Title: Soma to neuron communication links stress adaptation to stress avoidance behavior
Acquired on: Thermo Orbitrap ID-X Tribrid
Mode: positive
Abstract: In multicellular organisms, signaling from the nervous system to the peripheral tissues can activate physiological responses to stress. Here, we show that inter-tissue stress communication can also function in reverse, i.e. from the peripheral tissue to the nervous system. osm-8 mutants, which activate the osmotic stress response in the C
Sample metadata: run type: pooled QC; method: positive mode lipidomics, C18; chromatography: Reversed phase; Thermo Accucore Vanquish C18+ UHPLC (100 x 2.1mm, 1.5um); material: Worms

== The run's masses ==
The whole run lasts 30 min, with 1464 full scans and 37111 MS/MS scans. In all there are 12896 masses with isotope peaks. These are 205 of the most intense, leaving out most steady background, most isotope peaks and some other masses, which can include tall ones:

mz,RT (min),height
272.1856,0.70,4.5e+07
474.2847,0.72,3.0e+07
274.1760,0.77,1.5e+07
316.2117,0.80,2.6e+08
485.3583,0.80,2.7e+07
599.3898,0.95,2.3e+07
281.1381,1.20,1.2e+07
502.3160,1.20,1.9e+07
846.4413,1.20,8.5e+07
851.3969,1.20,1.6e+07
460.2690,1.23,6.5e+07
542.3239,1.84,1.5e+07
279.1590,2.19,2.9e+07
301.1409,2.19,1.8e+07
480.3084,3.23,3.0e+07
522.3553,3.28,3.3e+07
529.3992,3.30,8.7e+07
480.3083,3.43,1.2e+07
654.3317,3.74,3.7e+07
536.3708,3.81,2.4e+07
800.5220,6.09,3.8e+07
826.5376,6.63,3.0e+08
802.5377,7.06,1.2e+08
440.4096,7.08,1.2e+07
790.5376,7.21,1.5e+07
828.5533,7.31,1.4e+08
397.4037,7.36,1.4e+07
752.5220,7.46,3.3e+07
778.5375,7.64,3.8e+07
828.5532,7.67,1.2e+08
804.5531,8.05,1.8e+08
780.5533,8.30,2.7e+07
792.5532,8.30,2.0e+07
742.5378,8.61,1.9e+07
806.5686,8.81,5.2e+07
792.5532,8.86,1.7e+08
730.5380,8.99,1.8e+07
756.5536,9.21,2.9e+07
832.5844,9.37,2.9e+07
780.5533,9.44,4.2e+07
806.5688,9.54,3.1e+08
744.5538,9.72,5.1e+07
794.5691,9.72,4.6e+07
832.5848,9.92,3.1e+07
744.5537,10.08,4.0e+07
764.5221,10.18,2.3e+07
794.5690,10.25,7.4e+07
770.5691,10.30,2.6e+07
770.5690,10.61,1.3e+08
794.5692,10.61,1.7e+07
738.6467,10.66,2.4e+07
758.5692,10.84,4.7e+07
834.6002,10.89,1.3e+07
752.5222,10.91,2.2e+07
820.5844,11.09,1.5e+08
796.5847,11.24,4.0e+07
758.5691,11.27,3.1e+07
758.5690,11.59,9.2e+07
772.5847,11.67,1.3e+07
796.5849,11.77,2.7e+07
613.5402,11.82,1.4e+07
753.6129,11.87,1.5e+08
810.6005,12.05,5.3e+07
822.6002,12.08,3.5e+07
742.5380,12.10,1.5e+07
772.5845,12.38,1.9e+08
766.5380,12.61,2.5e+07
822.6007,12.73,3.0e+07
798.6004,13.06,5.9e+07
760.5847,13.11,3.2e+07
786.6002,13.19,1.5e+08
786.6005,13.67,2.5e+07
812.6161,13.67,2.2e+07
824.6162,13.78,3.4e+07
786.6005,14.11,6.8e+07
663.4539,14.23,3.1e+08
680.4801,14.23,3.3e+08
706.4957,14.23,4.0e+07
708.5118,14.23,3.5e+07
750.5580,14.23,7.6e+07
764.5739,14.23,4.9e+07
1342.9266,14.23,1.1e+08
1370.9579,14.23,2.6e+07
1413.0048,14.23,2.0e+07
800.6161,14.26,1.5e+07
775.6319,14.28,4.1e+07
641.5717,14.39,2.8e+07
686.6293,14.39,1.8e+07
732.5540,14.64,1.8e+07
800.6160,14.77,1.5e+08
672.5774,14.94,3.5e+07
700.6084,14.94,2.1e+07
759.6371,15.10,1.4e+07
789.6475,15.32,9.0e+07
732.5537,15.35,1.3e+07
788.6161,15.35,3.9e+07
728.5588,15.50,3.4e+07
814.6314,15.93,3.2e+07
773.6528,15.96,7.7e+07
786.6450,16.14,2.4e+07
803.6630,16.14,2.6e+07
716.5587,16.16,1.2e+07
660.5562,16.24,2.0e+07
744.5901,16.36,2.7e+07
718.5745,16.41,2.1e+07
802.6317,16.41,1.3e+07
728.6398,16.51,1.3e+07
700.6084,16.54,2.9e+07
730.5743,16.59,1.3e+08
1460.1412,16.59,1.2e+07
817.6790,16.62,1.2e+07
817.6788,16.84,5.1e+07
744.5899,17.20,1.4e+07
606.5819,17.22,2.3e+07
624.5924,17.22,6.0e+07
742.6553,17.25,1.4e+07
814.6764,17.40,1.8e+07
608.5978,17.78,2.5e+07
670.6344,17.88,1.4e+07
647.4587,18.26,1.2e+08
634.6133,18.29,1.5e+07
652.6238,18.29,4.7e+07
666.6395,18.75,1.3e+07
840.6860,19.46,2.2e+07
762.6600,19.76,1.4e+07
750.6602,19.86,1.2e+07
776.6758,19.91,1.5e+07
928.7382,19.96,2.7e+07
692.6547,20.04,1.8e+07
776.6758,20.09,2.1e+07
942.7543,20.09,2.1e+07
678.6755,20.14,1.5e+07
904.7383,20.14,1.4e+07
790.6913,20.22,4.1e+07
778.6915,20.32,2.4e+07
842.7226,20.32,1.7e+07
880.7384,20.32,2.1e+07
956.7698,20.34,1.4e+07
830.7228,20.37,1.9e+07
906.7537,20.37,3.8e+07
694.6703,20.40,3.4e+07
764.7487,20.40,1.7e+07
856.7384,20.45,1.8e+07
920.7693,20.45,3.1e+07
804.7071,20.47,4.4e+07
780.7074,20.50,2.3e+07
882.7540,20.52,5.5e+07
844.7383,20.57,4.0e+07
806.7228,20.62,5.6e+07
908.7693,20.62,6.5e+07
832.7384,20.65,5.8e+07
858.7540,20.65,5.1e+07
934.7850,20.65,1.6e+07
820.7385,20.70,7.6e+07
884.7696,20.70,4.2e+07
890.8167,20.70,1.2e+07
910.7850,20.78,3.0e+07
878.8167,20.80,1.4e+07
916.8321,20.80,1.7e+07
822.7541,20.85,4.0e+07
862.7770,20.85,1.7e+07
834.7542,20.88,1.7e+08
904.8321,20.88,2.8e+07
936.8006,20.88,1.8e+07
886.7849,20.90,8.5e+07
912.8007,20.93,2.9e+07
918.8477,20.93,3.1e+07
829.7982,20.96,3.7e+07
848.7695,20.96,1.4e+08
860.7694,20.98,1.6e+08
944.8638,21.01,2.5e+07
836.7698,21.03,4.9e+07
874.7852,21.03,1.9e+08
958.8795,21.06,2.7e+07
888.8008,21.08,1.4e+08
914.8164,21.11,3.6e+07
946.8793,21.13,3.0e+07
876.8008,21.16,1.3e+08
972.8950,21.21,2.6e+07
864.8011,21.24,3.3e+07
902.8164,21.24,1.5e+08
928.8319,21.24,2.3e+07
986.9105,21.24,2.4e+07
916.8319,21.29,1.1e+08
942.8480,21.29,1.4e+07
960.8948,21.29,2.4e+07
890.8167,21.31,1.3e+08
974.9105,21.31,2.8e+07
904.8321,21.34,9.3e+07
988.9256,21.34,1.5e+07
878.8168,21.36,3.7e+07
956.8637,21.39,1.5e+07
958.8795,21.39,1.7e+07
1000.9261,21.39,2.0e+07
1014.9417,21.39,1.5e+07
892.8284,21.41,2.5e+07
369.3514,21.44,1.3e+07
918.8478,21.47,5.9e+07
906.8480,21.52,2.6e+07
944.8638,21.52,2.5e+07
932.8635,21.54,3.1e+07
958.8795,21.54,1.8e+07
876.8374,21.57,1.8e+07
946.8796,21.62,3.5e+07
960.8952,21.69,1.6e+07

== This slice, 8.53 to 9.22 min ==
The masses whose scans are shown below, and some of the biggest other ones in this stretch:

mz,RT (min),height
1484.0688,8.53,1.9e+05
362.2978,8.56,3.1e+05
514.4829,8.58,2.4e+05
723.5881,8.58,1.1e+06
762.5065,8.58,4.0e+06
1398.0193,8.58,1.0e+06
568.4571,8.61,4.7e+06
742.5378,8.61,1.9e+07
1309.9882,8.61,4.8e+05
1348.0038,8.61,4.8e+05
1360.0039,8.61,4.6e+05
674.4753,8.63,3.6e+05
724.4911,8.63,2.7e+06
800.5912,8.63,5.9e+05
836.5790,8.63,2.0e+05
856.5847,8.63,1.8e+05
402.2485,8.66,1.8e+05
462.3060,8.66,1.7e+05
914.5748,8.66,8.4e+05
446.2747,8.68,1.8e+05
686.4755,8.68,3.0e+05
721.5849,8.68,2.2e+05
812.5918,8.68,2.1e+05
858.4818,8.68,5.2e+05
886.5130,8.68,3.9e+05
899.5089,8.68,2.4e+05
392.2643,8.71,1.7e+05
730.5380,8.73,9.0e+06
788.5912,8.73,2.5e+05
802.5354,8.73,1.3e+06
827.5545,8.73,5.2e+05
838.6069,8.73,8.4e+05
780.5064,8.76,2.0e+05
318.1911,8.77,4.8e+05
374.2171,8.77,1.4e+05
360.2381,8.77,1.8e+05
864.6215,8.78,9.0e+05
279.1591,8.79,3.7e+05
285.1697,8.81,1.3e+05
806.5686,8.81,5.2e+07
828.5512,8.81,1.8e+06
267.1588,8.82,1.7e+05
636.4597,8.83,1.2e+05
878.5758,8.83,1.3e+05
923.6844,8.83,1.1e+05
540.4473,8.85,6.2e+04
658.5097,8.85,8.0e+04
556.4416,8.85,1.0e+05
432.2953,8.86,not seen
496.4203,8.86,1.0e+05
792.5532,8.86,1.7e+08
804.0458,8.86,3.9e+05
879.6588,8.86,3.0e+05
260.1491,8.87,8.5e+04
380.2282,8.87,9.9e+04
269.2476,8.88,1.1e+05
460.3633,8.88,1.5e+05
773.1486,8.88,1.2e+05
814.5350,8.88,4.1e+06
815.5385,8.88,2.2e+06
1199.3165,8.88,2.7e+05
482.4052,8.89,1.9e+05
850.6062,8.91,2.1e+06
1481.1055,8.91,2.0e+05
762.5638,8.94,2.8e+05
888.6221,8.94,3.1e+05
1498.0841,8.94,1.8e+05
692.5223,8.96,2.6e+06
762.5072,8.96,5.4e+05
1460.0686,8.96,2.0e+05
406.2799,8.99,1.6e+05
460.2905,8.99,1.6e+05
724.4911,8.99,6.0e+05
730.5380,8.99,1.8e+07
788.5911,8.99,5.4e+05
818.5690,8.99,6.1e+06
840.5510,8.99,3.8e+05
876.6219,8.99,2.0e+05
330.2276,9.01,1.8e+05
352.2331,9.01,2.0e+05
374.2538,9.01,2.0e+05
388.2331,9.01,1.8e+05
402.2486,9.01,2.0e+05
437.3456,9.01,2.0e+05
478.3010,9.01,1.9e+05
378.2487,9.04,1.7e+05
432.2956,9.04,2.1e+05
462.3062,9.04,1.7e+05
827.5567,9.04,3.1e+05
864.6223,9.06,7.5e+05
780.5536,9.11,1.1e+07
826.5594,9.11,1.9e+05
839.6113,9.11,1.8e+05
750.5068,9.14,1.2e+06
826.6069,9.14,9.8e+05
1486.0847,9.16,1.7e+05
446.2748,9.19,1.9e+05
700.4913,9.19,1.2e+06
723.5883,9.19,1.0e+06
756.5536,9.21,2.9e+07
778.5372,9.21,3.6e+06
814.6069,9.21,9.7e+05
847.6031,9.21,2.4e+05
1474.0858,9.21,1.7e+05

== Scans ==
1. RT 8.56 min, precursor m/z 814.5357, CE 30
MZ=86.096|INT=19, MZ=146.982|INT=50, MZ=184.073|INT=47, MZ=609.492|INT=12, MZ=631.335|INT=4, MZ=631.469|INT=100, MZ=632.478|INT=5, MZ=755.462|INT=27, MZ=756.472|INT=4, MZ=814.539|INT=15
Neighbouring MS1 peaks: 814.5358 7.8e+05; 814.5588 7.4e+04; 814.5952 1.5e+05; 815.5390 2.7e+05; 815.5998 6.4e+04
C45H78NNaO8P+; most likely C45H78NO8P as [M+Na]+. No structure assigned. Likely class: Glycerophospholipids.
Peak assignments:
- 814.539 precursor
- 755.462 C42H69NaO8P+ loss of C3H9N
- 146.982 C2H5NaO4P+
- 86.096 C5H12N+

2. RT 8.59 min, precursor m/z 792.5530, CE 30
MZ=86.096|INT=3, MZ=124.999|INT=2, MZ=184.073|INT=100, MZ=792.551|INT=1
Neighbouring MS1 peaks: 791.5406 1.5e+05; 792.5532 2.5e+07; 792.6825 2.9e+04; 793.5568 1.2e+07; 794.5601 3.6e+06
Comes out with scan 1, and the two masses fit one molecule, C45H78NO8P, as [M+Na]+ there and [M+H]+ here. That would make the ion C45H79NO8P+.
Peak assignments:
- 792.551 precursor
- 184.073 C5H15NO4P+

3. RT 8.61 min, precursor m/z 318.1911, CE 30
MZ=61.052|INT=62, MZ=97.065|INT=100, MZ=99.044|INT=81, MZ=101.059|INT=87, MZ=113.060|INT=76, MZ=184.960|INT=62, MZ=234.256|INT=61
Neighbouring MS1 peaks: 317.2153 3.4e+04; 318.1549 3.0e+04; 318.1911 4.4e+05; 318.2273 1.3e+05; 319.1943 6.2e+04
Ion formula probably C15H28NO6+.
Peak assignments:
- 113.060 C6H9O2+
- 101.059 C5H9O2+
- 99.044 C5H7O2+
- 97.065 C6H9O+

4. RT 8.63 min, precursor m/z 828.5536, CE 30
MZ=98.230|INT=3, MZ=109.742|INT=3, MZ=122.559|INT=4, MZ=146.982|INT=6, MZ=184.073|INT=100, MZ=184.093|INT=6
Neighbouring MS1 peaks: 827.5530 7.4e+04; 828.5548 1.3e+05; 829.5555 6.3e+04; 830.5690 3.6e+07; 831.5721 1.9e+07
[M+H]+ of PC 40:9, C48H78NO8P.
Peak assignments:
- 184.073 C5H15NO4P+

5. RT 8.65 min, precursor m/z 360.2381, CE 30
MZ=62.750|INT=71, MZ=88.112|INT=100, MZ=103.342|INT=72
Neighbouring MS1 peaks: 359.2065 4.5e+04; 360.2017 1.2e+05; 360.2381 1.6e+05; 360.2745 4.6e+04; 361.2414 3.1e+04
Ion formula probably C18H34NO6+. A better scan would help confirm this. Much of the strong signal is not assigned to this ion. The spectrum may be mixed.

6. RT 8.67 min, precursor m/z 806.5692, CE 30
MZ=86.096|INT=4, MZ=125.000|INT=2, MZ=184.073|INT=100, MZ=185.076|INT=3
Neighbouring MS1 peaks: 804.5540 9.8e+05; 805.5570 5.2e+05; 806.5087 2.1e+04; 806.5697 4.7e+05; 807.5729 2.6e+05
[M+H]+ of PC 38:6, C46H80NO8P.
Peak assignments:
- 184.073 C5H15NO4P+

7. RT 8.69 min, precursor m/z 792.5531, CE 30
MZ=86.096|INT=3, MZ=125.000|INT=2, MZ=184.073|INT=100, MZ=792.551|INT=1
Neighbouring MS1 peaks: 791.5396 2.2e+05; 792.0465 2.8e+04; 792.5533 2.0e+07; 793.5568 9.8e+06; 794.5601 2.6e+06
Appears at about the same time as scan 1, and together they fit one molecule, C45H78NO8P, as [M+Na]+ there and [M+H]+ here. So this ion is probably C45H79NO8P+.
Peak assignments:
- 792.551 precursor
- 184.073 C5H15NO4P+

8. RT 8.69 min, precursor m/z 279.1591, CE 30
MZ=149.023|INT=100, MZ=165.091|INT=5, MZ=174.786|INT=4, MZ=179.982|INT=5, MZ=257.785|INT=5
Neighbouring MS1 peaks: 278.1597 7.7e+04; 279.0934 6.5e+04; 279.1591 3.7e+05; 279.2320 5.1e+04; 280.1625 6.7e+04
Composition C16H23O4+; not identified further. Likely class: Benzene and substituted derivatives.
Peak assignments:
- 165.091 C10H13O2+ loss of C6H10O2
- 149.023 C8H5O3+ loss of C8H18O
Structure candidates for C16H22O4 [M+H]+, most likely first:
- Dibutyl phthalate, CCCCOC(=O)c1ccccc1C(=O)OCCCC 0.26
- Octyl hydrogen phthalate, CCCCCCCCOC(=O)c1ccccc1C(=O)O 0.05
- Diisobutyl phthalate, CC(C)COC(=O)c1ccccc1C(=O)OCC(C)C 0.05
- other 0.64

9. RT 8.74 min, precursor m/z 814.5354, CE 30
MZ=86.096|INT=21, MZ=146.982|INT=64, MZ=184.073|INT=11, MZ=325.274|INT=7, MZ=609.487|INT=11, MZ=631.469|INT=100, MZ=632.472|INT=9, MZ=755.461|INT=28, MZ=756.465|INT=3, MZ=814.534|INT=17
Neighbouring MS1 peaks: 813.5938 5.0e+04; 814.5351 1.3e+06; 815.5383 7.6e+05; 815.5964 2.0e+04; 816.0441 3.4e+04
C45H78NNaO8P+; most likely C45H78NO8P as [M+Na]+. No structure assigned. Likely class: Glycerophospholipids.
Peak assignments:
- 814.534 precursor
- 755.461 C42H69NaO8P+ loss of C3H9N
- 609.487 C40H65O4+
- 325.274 C20H37O3+
- 146.982 C2H5NaO4P+
- 86.096 C5H12N+

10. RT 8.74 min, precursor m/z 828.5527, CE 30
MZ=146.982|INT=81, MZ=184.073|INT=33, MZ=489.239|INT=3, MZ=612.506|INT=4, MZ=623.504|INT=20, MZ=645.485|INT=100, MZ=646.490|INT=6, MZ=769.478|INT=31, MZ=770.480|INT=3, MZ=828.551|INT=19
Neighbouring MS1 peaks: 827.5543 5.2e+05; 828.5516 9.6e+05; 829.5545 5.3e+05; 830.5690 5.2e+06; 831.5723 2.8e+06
C46H80NNaO8P+; most likely C46H80NO8P as [M+Na]+. No structure assigned. Likely class: Glycerophospholipids.
Peak assignments:
- 828.551 precursor
- 769.478 C43H71NaO8P+ loss of C3H9N
- 623.504 C41H67O4+
- 146.982 C2H5NaO4P+

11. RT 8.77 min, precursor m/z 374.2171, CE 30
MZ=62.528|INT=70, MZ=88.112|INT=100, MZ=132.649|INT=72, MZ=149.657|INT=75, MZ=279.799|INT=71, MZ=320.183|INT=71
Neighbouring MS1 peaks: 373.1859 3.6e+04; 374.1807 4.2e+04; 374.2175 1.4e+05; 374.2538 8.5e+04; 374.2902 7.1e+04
Ion formula probably C18H32NO7+. A better scan would help confirm this. Much of the strong signal is not assigned to this ion. The spectrum may be mixed.

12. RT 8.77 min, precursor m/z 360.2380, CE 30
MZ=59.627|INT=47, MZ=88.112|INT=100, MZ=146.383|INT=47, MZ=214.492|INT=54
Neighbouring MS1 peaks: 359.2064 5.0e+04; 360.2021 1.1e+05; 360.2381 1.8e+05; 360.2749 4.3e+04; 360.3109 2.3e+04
Ion formula probably C18H34NO6+. A better scan would help confirm this. Much of the strong signal is not assigned to this ion.

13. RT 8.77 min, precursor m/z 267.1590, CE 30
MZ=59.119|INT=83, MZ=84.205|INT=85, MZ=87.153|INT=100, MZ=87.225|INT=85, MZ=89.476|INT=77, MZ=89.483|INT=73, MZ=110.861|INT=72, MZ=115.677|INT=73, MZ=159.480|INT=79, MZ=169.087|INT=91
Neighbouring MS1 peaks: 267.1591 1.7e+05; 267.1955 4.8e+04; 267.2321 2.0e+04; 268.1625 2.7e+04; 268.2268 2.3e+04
Ion formula probably C15H23O4+. A better scan would help confirm this. Much of the strong signal is not assigned to this ion.

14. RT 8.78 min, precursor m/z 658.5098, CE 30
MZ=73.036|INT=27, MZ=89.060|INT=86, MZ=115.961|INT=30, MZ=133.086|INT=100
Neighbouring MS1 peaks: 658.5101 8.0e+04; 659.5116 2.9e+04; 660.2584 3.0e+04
C33H72NO11+; most likely C33H68O11 as [M+NH4]+. No structure assigned.
Peak assignments:
- 133.086 C6H13O3+
- 89.060 C4H9O2+
Structure candidates for C33H68O11 [M+NH4]+, most likely first:
- C13-Alcohol-10-ethoxylate, CCCCCCCCCCCCCOCCOCCOCCOCCOCCOCCOCCOCCOCCOCCO 0.26
- other 0.74

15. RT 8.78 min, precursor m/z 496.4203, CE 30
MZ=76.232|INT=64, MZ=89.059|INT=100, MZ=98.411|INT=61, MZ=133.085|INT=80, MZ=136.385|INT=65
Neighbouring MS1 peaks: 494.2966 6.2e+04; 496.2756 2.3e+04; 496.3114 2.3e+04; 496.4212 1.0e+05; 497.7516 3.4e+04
Tentatively 3,6,9,12,15,18-Hexaoxadotriacontan-1-ol, CCCCCCCCCCCCCCOCCOCCOCCOCCOCCOCCO or a related isomer (C26H54O7, [M+NH4]+). Much of the strong signal is not assigned to this ion.

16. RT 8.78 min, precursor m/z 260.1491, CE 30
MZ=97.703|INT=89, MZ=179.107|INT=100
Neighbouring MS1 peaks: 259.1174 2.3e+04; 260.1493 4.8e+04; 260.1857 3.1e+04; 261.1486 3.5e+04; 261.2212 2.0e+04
Ion formula probably C12H22NO5+. A better scan would help confirm this.
Peak assignments:
- 179.107 C11H15O2+

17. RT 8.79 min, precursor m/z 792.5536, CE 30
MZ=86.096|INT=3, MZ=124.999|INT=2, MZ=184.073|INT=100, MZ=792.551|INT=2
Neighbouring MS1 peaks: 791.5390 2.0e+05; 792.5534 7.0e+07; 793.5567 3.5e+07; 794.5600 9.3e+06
This mass peaks at the same time as that of scan 1, and the two masses fit one molecule, C45H78NO8P, as [M+Na]+ there and [M+H]+ here. The ion is then C45H79NO8P+.
Peak assignments:
- 792.551 precursor
- 184.073 C5H15NO4P+

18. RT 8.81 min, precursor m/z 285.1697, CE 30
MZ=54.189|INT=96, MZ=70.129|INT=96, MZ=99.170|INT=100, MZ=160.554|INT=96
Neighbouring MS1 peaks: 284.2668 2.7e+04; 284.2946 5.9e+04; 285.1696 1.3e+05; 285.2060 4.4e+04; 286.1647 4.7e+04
Ion formula probably C15H25O5+. Another ion of the same compound would help confirm this. Much of the strong signal is not assigned to this ion.

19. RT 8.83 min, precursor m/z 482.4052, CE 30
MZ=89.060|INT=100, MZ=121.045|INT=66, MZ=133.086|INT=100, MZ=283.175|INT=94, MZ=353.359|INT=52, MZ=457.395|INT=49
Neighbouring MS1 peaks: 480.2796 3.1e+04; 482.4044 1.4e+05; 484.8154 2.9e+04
C25H56NO7+; most likely C25H52O7 as [M+NH4]+. No structure assigned. Likely class: Organooxygen compounds.
Peak assignments:
- 283.175 C12H27O7+ loss of C13H29N

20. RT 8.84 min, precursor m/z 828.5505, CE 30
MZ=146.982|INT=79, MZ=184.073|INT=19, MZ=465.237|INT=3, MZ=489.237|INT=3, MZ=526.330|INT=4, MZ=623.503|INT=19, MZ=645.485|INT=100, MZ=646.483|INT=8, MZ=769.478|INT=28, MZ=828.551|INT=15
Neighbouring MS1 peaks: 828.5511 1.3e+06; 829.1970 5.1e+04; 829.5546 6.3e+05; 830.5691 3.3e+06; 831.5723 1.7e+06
C46H80NNaO8P+; most likely C46H80NO8P as [M+Na]+. No structure assigned. Likely class: Glycerophospholipids.
Peak assignments:
- 828.551 precursor
- 769.478 C43H71NaO8P+ loss of C3H9N
- 623.503 C41H67O4+
- 146.982 C2H5NaO4P+

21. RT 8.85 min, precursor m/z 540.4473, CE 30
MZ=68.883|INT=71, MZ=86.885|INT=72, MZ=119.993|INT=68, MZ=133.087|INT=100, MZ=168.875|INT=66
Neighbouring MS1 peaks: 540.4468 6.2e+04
Ion formula probably C28H62NO8+. A better scan would help confirm this. Much of the strong signal is not assigned to this ion.

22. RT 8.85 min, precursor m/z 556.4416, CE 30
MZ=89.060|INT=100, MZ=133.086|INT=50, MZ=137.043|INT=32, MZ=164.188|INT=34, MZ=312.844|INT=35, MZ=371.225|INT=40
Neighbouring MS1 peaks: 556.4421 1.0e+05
C28H62NO9+; most likely C28H58O9 as [M+NH4]+. No structure assigned. A better scan would help confirm this.
Peak assignments:
- 137.043 C4H9O5+
- 133.086 C6H13O3+
- 89.060 C4H9O2+
Structure candidates for C28H58O9 [M+NH4]+, most likely first:
- Octaethylene glycol monododecyl ether, CCCCCCCCCCCCOCCOCCOCCOCCOCCOCCOCCOCCO 0.27
- CCCCCCOCCOCCOCCOCCOCCOCCOCCOCCOCCCCCC 0.04
- CCCCCCCOCCOCCOCCOCCOCCOCCOCCOCCOCCCCC 0.04
- other 0.65

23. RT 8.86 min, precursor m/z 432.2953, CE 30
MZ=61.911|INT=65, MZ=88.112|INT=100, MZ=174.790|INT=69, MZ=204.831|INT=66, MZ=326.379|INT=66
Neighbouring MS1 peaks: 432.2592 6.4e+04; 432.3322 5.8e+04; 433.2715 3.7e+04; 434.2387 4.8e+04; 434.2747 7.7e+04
Ion formula probably C22H42NO7+. A better scan would help confirm this. Much of the strong signal is not assigned to this ion.

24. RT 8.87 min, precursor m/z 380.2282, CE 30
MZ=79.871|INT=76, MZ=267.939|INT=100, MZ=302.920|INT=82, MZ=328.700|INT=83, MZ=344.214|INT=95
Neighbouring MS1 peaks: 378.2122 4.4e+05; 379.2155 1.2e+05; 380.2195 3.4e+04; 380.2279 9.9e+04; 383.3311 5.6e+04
Ion formula probably C17H34NO8+. Another ion of the same compound would help confirm this. Much of the strong signal is not assigned to this ion.

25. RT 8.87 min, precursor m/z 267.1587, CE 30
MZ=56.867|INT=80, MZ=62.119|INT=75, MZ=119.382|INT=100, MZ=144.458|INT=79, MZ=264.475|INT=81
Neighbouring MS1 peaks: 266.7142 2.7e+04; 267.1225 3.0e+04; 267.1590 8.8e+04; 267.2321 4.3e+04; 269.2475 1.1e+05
Ion formula probably C15H23O4+. A better scan would help confirm this. Much of the strong signal is not assigned to this ion. The spectrum may be mixed.

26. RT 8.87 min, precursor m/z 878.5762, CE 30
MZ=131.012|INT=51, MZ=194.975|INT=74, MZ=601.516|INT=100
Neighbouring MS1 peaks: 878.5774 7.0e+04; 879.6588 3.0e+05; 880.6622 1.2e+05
A weak lead: PI 36:3, C45H81O13P, [M+NH4]+. A better scan would help confirm this.
Peak assignments:
- 601.516 C39H69O4+

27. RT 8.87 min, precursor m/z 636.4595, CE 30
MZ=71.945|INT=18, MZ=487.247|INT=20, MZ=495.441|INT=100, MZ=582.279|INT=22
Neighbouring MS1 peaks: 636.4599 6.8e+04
Composition C33H67NO8P+; not identified further. Likely class: Glycerophospholipids.
Peak assignments:
- 495.441 C31H59O4+ loss of C2H8NO4P

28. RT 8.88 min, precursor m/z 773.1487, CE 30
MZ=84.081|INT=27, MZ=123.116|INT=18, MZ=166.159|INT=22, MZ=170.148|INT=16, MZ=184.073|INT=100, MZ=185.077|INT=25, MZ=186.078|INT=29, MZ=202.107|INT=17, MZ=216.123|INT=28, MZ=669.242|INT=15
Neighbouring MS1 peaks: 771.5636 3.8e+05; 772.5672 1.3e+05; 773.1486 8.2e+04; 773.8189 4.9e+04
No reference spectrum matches. No confident formula. Fragments with one fitting formula: 123.116 C9H15+, 84.081 C5H10N+. Possible markers: 84.081 (lysine or pipecolate immonium). The spectrum may be mixed.

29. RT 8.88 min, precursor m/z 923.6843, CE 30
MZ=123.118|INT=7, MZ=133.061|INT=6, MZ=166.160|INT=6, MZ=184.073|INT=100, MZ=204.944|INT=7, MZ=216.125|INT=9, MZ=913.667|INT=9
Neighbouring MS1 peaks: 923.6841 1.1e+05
A weak lead: PC 44:6;O, C52H92NO9P, [M+NH4]+. A better scan would help confirm this.
Peak assignments:
- 184.073 C5H15NO4P+
- 166.160 C11H20N+
- 133.061 C4H9N2O3+
- 123.118 C9H15+

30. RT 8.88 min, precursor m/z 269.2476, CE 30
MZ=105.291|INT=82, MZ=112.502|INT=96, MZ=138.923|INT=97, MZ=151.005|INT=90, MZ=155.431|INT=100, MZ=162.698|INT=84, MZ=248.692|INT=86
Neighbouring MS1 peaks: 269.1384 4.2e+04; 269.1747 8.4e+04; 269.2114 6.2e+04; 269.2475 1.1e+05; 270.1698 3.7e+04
Composition C17H33O2+; not identified further. A better scan would help confirm this. Much of the strong signal is not assigned to this ion. The spectrum may be mixed.

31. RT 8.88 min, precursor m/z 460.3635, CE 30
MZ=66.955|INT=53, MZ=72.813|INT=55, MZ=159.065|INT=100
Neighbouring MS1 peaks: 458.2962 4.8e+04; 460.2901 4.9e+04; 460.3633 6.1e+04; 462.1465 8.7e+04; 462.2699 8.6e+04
Composition C25H50NO6+; not identified further. A better scan would help confirm this. Much of the strong signal is not assigned to this ion.

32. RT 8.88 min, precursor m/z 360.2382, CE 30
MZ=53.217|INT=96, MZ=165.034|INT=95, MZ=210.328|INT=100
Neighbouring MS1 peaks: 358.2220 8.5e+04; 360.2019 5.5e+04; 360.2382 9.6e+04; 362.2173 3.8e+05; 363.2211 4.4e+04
Ion formula probably C18H34NO6+. A better scan would help confirm this. Much of the strong signal is not assigned to this ion.

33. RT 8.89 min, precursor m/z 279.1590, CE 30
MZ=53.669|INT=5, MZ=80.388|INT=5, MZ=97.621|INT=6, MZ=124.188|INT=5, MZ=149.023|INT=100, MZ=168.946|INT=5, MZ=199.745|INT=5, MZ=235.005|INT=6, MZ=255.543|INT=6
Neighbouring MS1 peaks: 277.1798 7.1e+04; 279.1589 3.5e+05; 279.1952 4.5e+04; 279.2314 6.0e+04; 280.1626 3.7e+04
Ion formula probably C16H23O4+. Likely class: Benzene and substituted derivatives.
Peak assignments:
- 149.023 C8H5O3+ loss of C8H18O
Structure candidates for C16H22O4 [M+H]+, most likely first:
- Dibutyl phthalate, CCCCOC(=O)c1ccccc1C(=O)OCCCC 0.26
- Diisobutyl phthalate, CC(C)COC(=O)c1ccccc1C(=O)OCC(C)C 0.06
- Octyl hydrogen phthalate, CCCCCCCCOC(=O)c1ccccc1C(=O)O 0.04
- other 0.64

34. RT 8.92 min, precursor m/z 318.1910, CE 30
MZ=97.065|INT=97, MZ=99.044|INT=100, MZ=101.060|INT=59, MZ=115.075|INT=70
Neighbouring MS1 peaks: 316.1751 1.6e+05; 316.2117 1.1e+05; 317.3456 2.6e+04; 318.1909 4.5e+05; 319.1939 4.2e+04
Composition C15H28NO6+; not identified further.
Peak assignments:
- 115.075 C6H11O2+
- 101.060 C5H9O2+
- 99.044 C5H7O2+
- 97.065 C6H9O+

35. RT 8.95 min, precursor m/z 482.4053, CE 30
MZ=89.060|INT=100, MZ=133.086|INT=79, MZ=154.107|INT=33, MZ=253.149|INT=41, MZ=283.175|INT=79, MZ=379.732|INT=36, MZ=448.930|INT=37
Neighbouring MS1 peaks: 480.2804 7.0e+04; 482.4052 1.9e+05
C25H56NO7+; most likely C25H52O7 as [M+NH4]+. No structure assigned. Likely class: Organooxygen compounds.
Peak assignments:
- 283.175 C12H27O7+ loss of C13H29N

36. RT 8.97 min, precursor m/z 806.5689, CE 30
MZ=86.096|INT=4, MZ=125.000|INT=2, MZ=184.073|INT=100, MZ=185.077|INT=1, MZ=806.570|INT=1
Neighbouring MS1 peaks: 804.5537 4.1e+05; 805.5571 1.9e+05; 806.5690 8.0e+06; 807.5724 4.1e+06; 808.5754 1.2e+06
[M+H]+ of PC 38:6, C46H80NO8P.
Peak assignments:
- 806.570 precursor
- 184.073 C5H15NO4P+

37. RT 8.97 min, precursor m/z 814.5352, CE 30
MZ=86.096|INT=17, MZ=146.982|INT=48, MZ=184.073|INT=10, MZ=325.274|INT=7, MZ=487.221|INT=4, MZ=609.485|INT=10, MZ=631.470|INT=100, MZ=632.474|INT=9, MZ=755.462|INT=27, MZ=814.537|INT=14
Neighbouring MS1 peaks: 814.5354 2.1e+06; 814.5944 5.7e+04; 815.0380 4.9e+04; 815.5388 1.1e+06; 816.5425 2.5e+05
C45H78NNaO8P+; most likely C45H78NO8P as [M+Na]+. No structure assigned. Likely class: Glycerophospholipids.
Peak assignments:
- 814.537 precursor
- 755.462 C42H69NaO8P+ loss of C3H9N
- 146.982 C2H5NaO4P+
- 86.096 C5H12N+

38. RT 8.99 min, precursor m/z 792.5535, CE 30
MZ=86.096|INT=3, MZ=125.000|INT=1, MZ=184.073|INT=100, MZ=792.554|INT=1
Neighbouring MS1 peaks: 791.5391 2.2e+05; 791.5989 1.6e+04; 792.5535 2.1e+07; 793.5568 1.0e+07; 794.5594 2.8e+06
This mass peaks at the same time as that of scan 1, and the two masses fit one molecule, C45H78NO8P, as [M+Na]+ there and [M+H]+ here. So this ion is probably C45H79NO8P+.
Peak assignments:
- 792.554 precursor
- 184.073 C5H15NO4P+

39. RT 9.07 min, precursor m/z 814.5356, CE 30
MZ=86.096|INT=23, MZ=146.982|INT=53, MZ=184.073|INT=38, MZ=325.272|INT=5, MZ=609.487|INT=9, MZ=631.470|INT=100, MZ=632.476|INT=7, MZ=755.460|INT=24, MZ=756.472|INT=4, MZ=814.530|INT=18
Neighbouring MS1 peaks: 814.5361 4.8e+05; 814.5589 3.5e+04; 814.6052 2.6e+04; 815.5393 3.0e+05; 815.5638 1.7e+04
C45H78NNaO8P+; most likely C45H78NO8P as [M+Na]+. No structure assigned. Likely class: Glycerophospholipids.
Peak assignments:
- 814.530 precursor
- 755.460 C42H69NaO8P+ loss of C3H9N
- 609.487 C40H65O4+
- 325.272 C20H37O3+
- 146.982 C2H5NaO4P+
- 86.096 C5H12N+

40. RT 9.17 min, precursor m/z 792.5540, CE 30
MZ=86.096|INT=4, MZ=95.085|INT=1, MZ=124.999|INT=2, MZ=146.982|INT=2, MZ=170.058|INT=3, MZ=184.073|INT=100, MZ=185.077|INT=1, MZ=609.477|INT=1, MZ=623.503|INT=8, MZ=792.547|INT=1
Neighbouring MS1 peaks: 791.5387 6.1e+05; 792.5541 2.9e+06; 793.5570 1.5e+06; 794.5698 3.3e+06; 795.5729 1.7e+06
This mass peaks at the same time as that of scan 1, and the two masses fit one molecule, C45H78NO8P, as [M+Na]+ there and [M+H]+ here. So this ion is probably C45H79NO8P+.
Peak assignments:
- 792.547 precursor
- 623.503 C41H67O4+ loss of C4H12NO4P
- 184.073 C5H15NO4P+
- 86.096 C5H12N+

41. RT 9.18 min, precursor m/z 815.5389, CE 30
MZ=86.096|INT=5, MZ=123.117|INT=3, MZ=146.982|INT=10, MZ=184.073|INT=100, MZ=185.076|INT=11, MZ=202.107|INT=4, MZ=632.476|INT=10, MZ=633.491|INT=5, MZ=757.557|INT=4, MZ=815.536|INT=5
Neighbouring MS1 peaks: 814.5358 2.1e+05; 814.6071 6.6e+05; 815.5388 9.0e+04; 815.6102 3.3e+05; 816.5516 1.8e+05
Composition C45H78NNaO8P+; not identified further. Likely class: Glycerophospholipids. What was isolated is the M+1 isotope of that ion. The spectrum may be mixed.

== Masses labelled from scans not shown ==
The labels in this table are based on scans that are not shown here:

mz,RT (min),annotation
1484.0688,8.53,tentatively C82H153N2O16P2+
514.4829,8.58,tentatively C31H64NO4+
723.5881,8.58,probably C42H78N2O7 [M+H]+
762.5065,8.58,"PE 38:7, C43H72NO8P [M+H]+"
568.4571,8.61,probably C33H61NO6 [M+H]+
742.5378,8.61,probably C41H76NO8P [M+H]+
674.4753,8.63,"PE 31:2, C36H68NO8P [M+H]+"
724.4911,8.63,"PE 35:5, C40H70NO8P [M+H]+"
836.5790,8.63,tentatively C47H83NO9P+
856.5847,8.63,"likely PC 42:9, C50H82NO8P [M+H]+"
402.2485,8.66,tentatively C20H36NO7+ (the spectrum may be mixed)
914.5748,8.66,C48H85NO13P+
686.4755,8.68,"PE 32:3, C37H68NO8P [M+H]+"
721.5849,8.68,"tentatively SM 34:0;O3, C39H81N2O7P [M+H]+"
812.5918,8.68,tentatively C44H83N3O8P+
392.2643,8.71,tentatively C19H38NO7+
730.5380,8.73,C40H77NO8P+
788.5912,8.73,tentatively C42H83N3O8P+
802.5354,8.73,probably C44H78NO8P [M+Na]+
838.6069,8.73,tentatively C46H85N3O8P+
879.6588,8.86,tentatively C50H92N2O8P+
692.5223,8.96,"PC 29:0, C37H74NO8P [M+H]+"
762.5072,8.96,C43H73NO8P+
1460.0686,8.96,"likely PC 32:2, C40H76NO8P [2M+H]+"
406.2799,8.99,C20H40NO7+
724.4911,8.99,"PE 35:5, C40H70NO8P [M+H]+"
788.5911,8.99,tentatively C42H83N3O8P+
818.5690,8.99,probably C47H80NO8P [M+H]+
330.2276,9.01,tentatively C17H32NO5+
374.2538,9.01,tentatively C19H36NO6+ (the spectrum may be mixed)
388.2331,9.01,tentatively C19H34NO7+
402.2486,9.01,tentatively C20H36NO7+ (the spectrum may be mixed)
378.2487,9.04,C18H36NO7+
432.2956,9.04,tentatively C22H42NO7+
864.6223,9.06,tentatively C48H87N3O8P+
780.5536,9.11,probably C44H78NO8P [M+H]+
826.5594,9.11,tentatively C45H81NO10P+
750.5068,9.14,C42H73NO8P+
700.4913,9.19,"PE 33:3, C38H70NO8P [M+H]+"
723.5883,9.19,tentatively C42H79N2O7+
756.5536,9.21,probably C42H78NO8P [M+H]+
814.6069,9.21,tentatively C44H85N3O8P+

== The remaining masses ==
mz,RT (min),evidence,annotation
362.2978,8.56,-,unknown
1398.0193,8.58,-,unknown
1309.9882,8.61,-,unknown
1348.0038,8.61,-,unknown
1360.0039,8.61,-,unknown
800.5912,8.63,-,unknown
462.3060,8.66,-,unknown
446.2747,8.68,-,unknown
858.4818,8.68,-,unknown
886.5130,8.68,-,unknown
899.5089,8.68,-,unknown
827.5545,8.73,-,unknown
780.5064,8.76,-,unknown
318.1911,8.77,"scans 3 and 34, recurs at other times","tentatively C15H28NO6+ (perhaps background, or a peak's tail)"
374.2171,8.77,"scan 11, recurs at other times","tentatively C18H32NO7+ (the spectrum may be mixed) (perhaps background, or a peak's tail)"
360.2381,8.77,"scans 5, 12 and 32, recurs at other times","tentatively C18H34NO6+ (the spectrum may be mixed) (perhaps background, or a peak's tail)"
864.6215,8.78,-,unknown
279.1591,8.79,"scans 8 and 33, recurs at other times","C16H23O4+ (perhaps background, or a peak's tail)"
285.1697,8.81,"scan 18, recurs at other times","tentatively C15H25O5+ (the spectrum may be mixed) (perhaps background, or a peak's tail)"
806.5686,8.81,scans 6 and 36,"PC 38:6, C46H80NO8P [M+H]+"
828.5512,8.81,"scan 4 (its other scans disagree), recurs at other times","PC 40:9, C48H78NO8P [M+H]+ (perhaps background, or a peak's tail)"
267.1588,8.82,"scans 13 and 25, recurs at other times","tentatively C15H23O4+ (the spectrum may be mixed) (perhaps background, or a peak's tail)"
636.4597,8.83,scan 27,C33H67NO8P+
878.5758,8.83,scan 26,"tentatively PI 36:3, C45H81O13P [M+NH4]+"
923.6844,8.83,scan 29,"tentatively PC 44:6;O, C52H92NO9P [M+NH4]+"
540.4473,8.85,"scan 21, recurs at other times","tentatively C28H62NO8+ (the spectrum may be mixed) (perhaps background, or a peak's tail)"
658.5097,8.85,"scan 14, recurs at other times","probably C33H68O11 [M+NH4]+ (perhaps background, or a peak's tail)"
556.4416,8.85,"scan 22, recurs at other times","probably C28H58O9 [M+NH4]+ (perhaps background, or a peak's tail)"
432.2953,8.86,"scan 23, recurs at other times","tentatively C22H42NO7+ (the spectrum may be mixed) (not in the survey scan, so doubtful) (perhaps background, or a peak's tail)"
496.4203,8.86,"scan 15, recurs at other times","tentatively 3,6,9,12,15,18-Hexaoxadotriacontan-1-ol or an isomer, C26H54O7 [M+NH4]+ (the spectrum may be mixed), usually a lab contaminant (perhaps background, or a peak's tail)"
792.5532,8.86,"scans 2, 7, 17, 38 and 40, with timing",probably [M+H]+ of the molecule that gives 814.5350 (C45H78NO8P)
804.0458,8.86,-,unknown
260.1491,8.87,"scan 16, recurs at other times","tentatively C12H22NO5+ (perhaps background, or a peak's tail)"
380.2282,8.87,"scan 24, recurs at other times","tentatively C17H34NO8+ (the spectrum may be mixed) (perhaps background, or a peak's tail)"
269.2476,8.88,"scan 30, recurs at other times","probably C17H33O2+ (the spectrum may be mixed) (perhaps background, or a peak's tail)"
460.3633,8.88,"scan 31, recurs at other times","probably C25H50NO6+ (the spectrum may be mixed) (perhaps background, or a peak's tail)"
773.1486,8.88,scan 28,unknown
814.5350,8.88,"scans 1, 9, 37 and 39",probably C45H78NO8P [M+Na]+
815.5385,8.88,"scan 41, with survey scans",probably an isotope peak of 814.5350
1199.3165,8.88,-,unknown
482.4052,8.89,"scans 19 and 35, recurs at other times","probably C25H52O7 [M+NH4]+ (perhaps background, or a peak's tail)"
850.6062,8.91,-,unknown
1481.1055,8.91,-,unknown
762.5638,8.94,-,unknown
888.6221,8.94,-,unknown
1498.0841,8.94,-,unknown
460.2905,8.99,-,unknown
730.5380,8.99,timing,probably [M+H]+ of the molecule that gives 1460.0686 (likely PC 32:2)
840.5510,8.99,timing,probably [M+Na]+ of the molecule that gives 818.5690 (C47H80NO8P)
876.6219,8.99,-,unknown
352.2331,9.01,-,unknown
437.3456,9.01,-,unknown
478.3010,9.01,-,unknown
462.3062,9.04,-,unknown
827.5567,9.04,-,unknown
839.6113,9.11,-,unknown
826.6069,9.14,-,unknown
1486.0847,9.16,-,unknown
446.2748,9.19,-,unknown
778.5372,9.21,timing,probably [M+Na]+ of the molecule that gives 756.5536 (C42H78NO8P)
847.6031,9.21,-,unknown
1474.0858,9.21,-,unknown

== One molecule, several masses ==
- At 8.88 min, 2 masses probably come from one molecule, C45H78NO8P: 814.5350 [M+Na]+ and 792.5532 [M+H]+.
- At 8.96 min, 2 masses probably come from one molecule, likely PC 32:2 (C40H76NO8P): 1460.0686 [2M+H]+ and 730.5380 [M+H]+.
- At 8.99 min, 2 masses probably come from one molecule, C47H80NO8P: 818.5690 [M+H]+ and 840.5510 [M+Na]+.
- At 9.21 min, 2 masses probably come from one molecule, C42H78NO8P: 756.5536 [M+H]+ and 778.5372 [M+Na]+.